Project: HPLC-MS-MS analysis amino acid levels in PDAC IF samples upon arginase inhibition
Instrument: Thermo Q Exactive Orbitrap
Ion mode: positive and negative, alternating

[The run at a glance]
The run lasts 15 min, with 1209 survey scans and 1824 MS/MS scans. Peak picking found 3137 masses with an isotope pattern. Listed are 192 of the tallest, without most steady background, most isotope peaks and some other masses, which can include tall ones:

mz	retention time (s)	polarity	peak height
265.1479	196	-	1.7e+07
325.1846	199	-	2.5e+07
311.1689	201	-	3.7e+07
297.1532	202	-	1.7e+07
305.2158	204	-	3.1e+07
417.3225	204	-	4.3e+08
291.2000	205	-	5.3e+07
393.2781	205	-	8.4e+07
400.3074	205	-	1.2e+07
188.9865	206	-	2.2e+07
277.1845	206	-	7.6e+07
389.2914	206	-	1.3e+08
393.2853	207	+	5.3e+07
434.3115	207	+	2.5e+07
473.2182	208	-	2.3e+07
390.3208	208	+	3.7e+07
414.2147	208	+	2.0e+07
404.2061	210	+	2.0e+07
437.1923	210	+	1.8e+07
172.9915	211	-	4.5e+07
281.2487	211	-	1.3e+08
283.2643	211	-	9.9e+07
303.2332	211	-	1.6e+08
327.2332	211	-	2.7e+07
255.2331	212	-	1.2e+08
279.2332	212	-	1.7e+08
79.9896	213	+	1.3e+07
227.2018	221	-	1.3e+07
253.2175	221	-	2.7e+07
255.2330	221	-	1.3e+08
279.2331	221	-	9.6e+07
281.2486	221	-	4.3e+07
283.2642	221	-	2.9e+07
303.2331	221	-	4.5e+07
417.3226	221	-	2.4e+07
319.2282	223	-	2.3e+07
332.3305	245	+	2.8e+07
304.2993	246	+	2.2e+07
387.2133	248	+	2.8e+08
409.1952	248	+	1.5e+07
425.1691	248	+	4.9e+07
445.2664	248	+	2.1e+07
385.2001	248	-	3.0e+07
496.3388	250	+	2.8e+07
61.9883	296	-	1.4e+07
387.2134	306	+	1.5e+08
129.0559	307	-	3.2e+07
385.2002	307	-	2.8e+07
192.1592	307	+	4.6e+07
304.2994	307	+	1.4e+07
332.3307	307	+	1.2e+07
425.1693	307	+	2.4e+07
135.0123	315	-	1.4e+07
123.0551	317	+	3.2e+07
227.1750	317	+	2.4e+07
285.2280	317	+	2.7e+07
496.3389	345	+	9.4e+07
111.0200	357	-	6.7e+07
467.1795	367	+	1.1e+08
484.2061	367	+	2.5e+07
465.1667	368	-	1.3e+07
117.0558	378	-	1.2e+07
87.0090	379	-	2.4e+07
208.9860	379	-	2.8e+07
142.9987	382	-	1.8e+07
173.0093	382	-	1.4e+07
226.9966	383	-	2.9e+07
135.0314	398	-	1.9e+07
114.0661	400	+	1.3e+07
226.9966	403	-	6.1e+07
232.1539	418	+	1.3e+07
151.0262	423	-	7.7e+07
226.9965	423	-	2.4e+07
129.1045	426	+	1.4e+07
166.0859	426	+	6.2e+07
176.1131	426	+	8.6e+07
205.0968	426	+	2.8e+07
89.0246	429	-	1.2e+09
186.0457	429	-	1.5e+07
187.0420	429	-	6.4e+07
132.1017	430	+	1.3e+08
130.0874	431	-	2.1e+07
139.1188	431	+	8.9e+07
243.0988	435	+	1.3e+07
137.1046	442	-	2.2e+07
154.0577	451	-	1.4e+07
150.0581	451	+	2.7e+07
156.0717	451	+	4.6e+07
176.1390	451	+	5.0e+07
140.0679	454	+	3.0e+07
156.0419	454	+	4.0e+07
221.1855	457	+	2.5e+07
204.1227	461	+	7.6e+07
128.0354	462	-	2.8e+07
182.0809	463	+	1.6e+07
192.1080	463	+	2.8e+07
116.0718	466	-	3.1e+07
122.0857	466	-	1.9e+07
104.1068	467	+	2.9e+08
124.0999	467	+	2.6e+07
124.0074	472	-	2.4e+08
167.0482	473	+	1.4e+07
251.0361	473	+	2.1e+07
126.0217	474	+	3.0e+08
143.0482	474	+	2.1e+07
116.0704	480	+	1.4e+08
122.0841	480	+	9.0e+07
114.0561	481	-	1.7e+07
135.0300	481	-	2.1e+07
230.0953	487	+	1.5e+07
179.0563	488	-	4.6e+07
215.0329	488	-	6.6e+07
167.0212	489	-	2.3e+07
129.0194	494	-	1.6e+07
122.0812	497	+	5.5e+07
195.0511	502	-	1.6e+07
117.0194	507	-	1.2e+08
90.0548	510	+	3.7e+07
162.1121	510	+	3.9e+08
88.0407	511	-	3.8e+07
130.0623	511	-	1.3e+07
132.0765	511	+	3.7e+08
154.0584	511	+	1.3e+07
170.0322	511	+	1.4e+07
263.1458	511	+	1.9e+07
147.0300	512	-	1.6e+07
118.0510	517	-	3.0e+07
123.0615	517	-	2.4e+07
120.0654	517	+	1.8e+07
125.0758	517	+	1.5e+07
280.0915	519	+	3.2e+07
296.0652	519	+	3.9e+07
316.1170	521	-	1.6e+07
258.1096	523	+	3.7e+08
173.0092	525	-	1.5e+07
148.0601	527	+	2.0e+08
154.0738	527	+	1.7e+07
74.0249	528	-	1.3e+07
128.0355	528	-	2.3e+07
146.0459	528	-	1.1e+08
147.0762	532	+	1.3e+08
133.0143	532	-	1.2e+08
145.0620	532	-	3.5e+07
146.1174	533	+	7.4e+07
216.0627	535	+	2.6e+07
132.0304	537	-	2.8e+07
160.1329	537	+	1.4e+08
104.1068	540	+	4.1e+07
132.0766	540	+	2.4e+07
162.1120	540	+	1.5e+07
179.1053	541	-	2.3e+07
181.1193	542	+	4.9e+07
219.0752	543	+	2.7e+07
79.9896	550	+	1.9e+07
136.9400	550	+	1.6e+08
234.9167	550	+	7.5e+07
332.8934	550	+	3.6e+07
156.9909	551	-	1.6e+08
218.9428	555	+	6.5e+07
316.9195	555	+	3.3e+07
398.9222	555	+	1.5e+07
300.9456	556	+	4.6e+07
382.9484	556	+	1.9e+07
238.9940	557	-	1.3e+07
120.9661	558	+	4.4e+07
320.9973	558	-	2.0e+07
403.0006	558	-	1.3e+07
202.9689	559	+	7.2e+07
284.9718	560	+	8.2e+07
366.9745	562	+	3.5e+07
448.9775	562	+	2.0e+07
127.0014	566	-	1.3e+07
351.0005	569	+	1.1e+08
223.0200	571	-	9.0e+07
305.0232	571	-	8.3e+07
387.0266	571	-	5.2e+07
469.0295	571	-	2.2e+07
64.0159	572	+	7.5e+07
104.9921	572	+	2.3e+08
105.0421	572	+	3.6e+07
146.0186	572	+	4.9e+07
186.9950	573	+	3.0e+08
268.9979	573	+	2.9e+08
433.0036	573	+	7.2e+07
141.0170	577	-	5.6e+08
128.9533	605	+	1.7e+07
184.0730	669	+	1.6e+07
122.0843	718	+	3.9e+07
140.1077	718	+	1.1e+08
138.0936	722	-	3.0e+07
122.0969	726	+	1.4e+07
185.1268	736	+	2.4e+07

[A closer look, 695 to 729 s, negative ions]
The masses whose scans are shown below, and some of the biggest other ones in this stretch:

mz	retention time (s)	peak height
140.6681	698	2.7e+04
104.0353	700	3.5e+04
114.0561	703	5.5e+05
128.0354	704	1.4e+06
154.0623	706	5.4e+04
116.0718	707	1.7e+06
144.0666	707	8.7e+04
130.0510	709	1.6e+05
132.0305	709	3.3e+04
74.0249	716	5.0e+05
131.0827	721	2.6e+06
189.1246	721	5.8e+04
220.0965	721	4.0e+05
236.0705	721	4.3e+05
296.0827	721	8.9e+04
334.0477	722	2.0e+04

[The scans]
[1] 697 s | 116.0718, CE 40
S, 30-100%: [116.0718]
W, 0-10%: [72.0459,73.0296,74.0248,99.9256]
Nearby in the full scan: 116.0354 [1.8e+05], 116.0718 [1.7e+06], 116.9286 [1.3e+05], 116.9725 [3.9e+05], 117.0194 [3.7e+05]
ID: Ion formula C5H10NO2-; adduct and structure open. Likely class: Carboxylic acids and derivatives.
Peak assignments: 72.0459 = C3H6NO- (loss of C2H4O); 73.0296 = C3H5O2- (loss of C2H5N); 74.0248 = C2H4NO2- (loss of C3H6); 116.0718 = C5H10NO2- (precursor)

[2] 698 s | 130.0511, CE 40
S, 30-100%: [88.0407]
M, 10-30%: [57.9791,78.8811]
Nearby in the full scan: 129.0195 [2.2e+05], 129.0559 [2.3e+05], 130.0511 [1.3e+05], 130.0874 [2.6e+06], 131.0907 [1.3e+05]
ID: Ion formula C5H8NO3-; adduct and structure open.
Peak assignments: 88.0407 = C3H6NO2- (loss of C2H2O)

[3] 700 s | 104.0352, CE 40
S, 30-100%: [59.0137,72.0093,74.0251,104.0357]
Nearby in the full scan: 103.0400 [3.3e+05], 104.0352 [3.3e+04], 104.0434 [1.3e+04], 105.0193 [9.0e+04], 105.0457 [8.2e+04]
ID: [M-H]- of C3H7NO3, probably SERINE, NC(CO)C(=O)O. Likely class: Carboxylic acids and derivatives.
Peak assignments: 59.0137 = C2H3O2- acetate or sugar cross-ring ion; 72.0093 = C2H2NO2- (loss of CH4O); 74.0251 = C2H4NO2- glycinate; 104.0357 = C3H6NO3- (precursor)
Candidates for C3H7NO3 [M-H]-, with the chance of each: 0.88 SERINE, NC(CO)C(=O)O; 0.12 other

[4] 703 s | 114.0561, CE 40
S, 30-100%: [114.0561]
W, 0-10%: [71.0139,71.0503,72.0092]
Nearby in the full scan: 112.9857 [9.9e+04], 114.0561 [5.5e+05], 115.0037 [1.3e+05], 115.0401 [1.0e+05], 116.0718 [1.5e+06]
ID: Likely formula C5H9NO2 ([M-H]-, ion C5H8NO2-).
Peak assignments: 71.0139 = C3H3O2- (loss of C2H5N); 71.0503 = C4H7O- (loss of HNCO); 72.0092 = C2H2NO2- (loss of C3H6); 114.0561 = C5H8NO2- (precursor)
Candidates for C5H9NO2 [M-H]-, with the chance of each: 0.05 4-methylazetidine-2-carboxylic acid, CC1CC(C(=O)O)N1; 0.05 Allylglycine, C=CCC(N)C(=O)O; 0.03 3-aminocyclobutane-1-carboxylic acid, NC1CC(C(=O)O)C1; 0.87 other

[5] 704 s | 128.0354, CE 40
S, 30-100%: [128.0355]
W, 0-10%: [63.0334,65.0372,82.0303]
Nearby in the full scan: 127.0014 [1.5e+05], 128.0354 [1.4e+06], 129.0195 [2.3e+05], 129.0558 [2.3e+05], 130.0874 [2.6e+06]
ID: Ion formula C5H6NO3-; adduct and structure open. A better scan would help confirm this.

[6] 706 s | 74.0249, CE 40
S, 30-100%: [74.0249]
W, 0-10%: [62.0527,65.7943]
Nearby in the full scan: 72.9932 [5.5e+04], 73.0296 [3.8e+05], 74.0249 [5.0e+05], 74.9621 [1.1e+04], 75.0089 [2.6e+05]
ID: Tentative composition C2H4NO2-. May be an in-source fragment.

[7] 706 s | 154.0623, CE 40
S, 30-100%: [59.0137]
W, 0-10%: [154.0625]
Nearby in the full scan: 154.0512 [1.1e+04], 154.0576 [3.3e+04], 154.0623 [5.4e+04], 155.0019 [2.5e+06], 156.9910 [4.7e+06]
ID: Ion formula C6H8N3O2-; adduct and structure open. Likely class: Carboxylic acids and derivatives.
Peak assignments: 59.0137 = C2H3O2- (loss of C4H5N3); 154.0625 = C6H8N3O2- (precursor)

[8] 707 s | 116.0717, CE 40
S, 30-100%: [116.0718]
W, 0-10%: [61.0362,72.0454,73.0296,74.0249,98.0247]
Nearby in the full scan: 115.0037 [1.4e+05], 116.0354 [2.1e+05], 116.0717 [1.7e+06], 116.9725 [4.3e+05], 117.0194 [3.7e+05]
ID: Ion formula C5H10NO2-; adduct and structure open. Likely class: Carboxylic acids and derivatives.
Peak assignments: 72.0454 = C3H6NO- (loss of C2H4O); 73.0296 = C3H5O2- (loss of C2H5N); 74.0249 = C2H4NO2- (loss of C3H6); 116.0718 = C5H10NO2- (precursor)

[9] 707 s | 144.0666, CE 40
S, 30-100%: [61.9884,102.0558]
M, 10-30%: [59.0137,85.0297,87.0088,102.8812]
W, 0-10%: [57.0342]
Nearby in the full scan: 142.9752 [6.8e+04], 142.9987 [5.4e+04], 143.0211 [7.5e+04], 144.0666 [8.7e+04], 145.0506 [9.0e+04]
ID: Tentative composition C6H10NO3-.
Peak assignments: 57.0342 = C3H5O- (loss of C3H5NO2); 59.0137 = C2H3O2- (loss of C4H7NO); 85.0297 = C4H5O2- (loss of C2H5NO); 87.0088 = C3H3O3- (loss of C3H7N); 102.0558 = C4H8NO2- (loss of C2H2O)

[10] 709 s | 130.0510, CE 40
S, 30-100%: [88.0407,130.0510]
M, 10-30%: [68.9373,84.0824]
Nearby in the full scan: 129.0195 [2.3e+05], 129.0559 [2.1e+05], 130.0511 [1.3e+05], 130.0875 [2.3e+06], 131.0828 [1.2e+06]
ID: Ion formula C5H8NO3-; adduct and structure open. Likely class: Carboxylic acids and derivatives.
Peak assignments: 88.0407 = C3H6NO2- (loss of C2H2O); 130.0510 = C5H8NO3- (precursor)

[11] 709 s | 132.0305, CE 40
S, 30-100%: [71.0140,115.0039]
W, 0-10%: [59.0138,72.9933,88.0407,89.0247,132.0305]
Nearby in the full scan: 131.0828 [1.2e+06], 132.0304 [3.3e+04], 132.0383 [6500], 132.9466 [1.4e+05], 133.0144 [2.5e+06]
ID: Ion formula C4H6NO4-; adduct and structure open. Likely class: Carboxylic acids and derivatives.
Peak assignments: 71.0140 = C3H3O2- (loss of CH3NO2); 72.9933 = C2HO3- (loss of C2H5NO); 88.0407 = C3H6NO2- (loss of CO2); 89.0247 = C3H5O3- (loss of HNCO); 115.0039 = C4H3O4- (loss of NH3); 132.0305 = C4H6NO4- (precursor)

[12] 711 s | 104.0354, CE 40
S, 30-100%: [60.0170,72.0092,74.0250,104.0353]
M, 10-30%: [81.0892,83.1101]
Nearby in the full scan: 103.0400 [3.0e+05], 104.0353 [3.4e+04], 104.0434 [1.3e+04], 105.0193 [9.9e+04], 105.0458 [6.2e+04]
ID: Likely formula C3H7NO3 ([M-H]-, ion C3H6NO3-).
Peak assignments: 72.0092 = C2H2NO2- (loss of CH4O); 74.0250 = C2H4NO2- (loss of CH2O); 104.0353 = C3H6NO3- (precursor)
Candidates for C3H7NO3 [M-H]-, with the chance of each: 0.41 SERINE, NC(CO)C(=O)O; 0.08 2-hydroxy-2-methoxyacetamide, COC(O)C(N)=O; 0.05 1-amino-1,3-dihydroxypropan-2-one, NC(O)C(=O)CO; 0.46 other

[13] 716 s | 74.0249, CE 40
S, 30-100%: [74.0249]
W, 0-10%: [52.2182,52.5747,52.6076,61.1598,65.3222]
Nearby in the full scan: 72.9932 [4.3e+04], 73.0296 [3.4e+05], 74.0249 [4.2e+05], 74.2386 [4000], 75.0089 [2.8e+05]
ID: Ion formula C2H4NO2-; adduct and structure open. May be an in-source fragment.

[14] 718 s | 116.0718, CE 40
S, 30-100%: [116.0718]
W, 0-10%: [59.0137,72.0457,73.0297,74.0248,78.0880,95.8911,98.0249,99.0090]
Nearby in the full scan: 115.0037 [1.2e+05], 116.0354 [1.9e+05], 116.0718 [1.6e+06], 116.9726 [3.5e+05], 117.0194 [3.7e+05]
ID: Ion formula C5H10NO2-; adduct and structure open. Likely class: Carboxylic acids and derivatives.
Peak assignments: 59.0137 = C2H3O2- (loss of C3H7N); 72.0457 = C3H6NO- (loss of C2H4O); 73.0297 = C3H5O2- (loss of C2H5N); 74.0248 = C2H4NO2- (loss of C3H6); 116.0718 = C5H10NO2- (precursor)

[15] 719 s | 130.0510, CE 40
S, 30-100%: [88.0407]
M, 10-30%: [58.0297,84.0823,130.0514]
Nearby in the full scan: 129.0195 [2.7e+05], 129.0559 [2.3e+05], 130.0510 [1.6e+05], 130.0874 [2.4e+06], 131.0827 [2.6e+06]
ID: Ion formula C5H8NO3-; adduct and structure open. Likely class: Carboxylic acids and derivatives.
Peak assignments: 58.0297 = C2H4NO- (loss of C3H4O2); 88.0407 = C3H6NO2- (loss of C2H2O); 130.0514 = C5H8NO3- (precursor)

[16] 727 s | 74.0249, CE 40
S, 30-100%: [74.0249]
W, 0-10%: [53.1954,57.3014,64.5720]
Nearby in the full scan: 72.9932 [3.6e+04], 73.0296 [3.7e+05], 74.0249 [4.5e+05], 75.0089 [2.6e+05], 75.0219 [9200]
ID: Tentative composition C2H4NO2-. May be an in-source fragment.

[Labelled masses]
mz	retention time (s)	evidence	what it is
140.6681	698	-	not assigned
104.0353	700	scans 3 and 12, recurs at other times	likely SERINE, C3H7NO3 [M-H]- (perhaps background, or a peak's tail)
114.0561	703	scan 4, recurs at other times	probably C5H9NO2 [M-H]- (perhaps background, or a peak's tail)
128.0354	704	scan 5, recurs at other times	probably C5H6NO3- (perhaps background, or a peak's tail)
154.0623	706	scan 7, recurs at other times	C6H8N3O2- (perhaps background, or a peak's tail)
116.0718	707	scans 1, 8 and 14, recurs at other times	C5H10NO2- (perhaps background, or a peak's tail)
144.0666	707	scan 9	tentatively C6H10NO3-
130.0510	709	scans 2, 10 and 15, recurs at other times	C5H8NO3- (perhaps background, or a peak's tail)
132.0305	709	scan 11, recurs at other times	C4H6NO4- (perhaps background, or a peak's tail)
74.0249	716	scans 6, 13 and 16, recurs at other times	tentatively C2H4NO2- (perhaps background, or a peak's tail)
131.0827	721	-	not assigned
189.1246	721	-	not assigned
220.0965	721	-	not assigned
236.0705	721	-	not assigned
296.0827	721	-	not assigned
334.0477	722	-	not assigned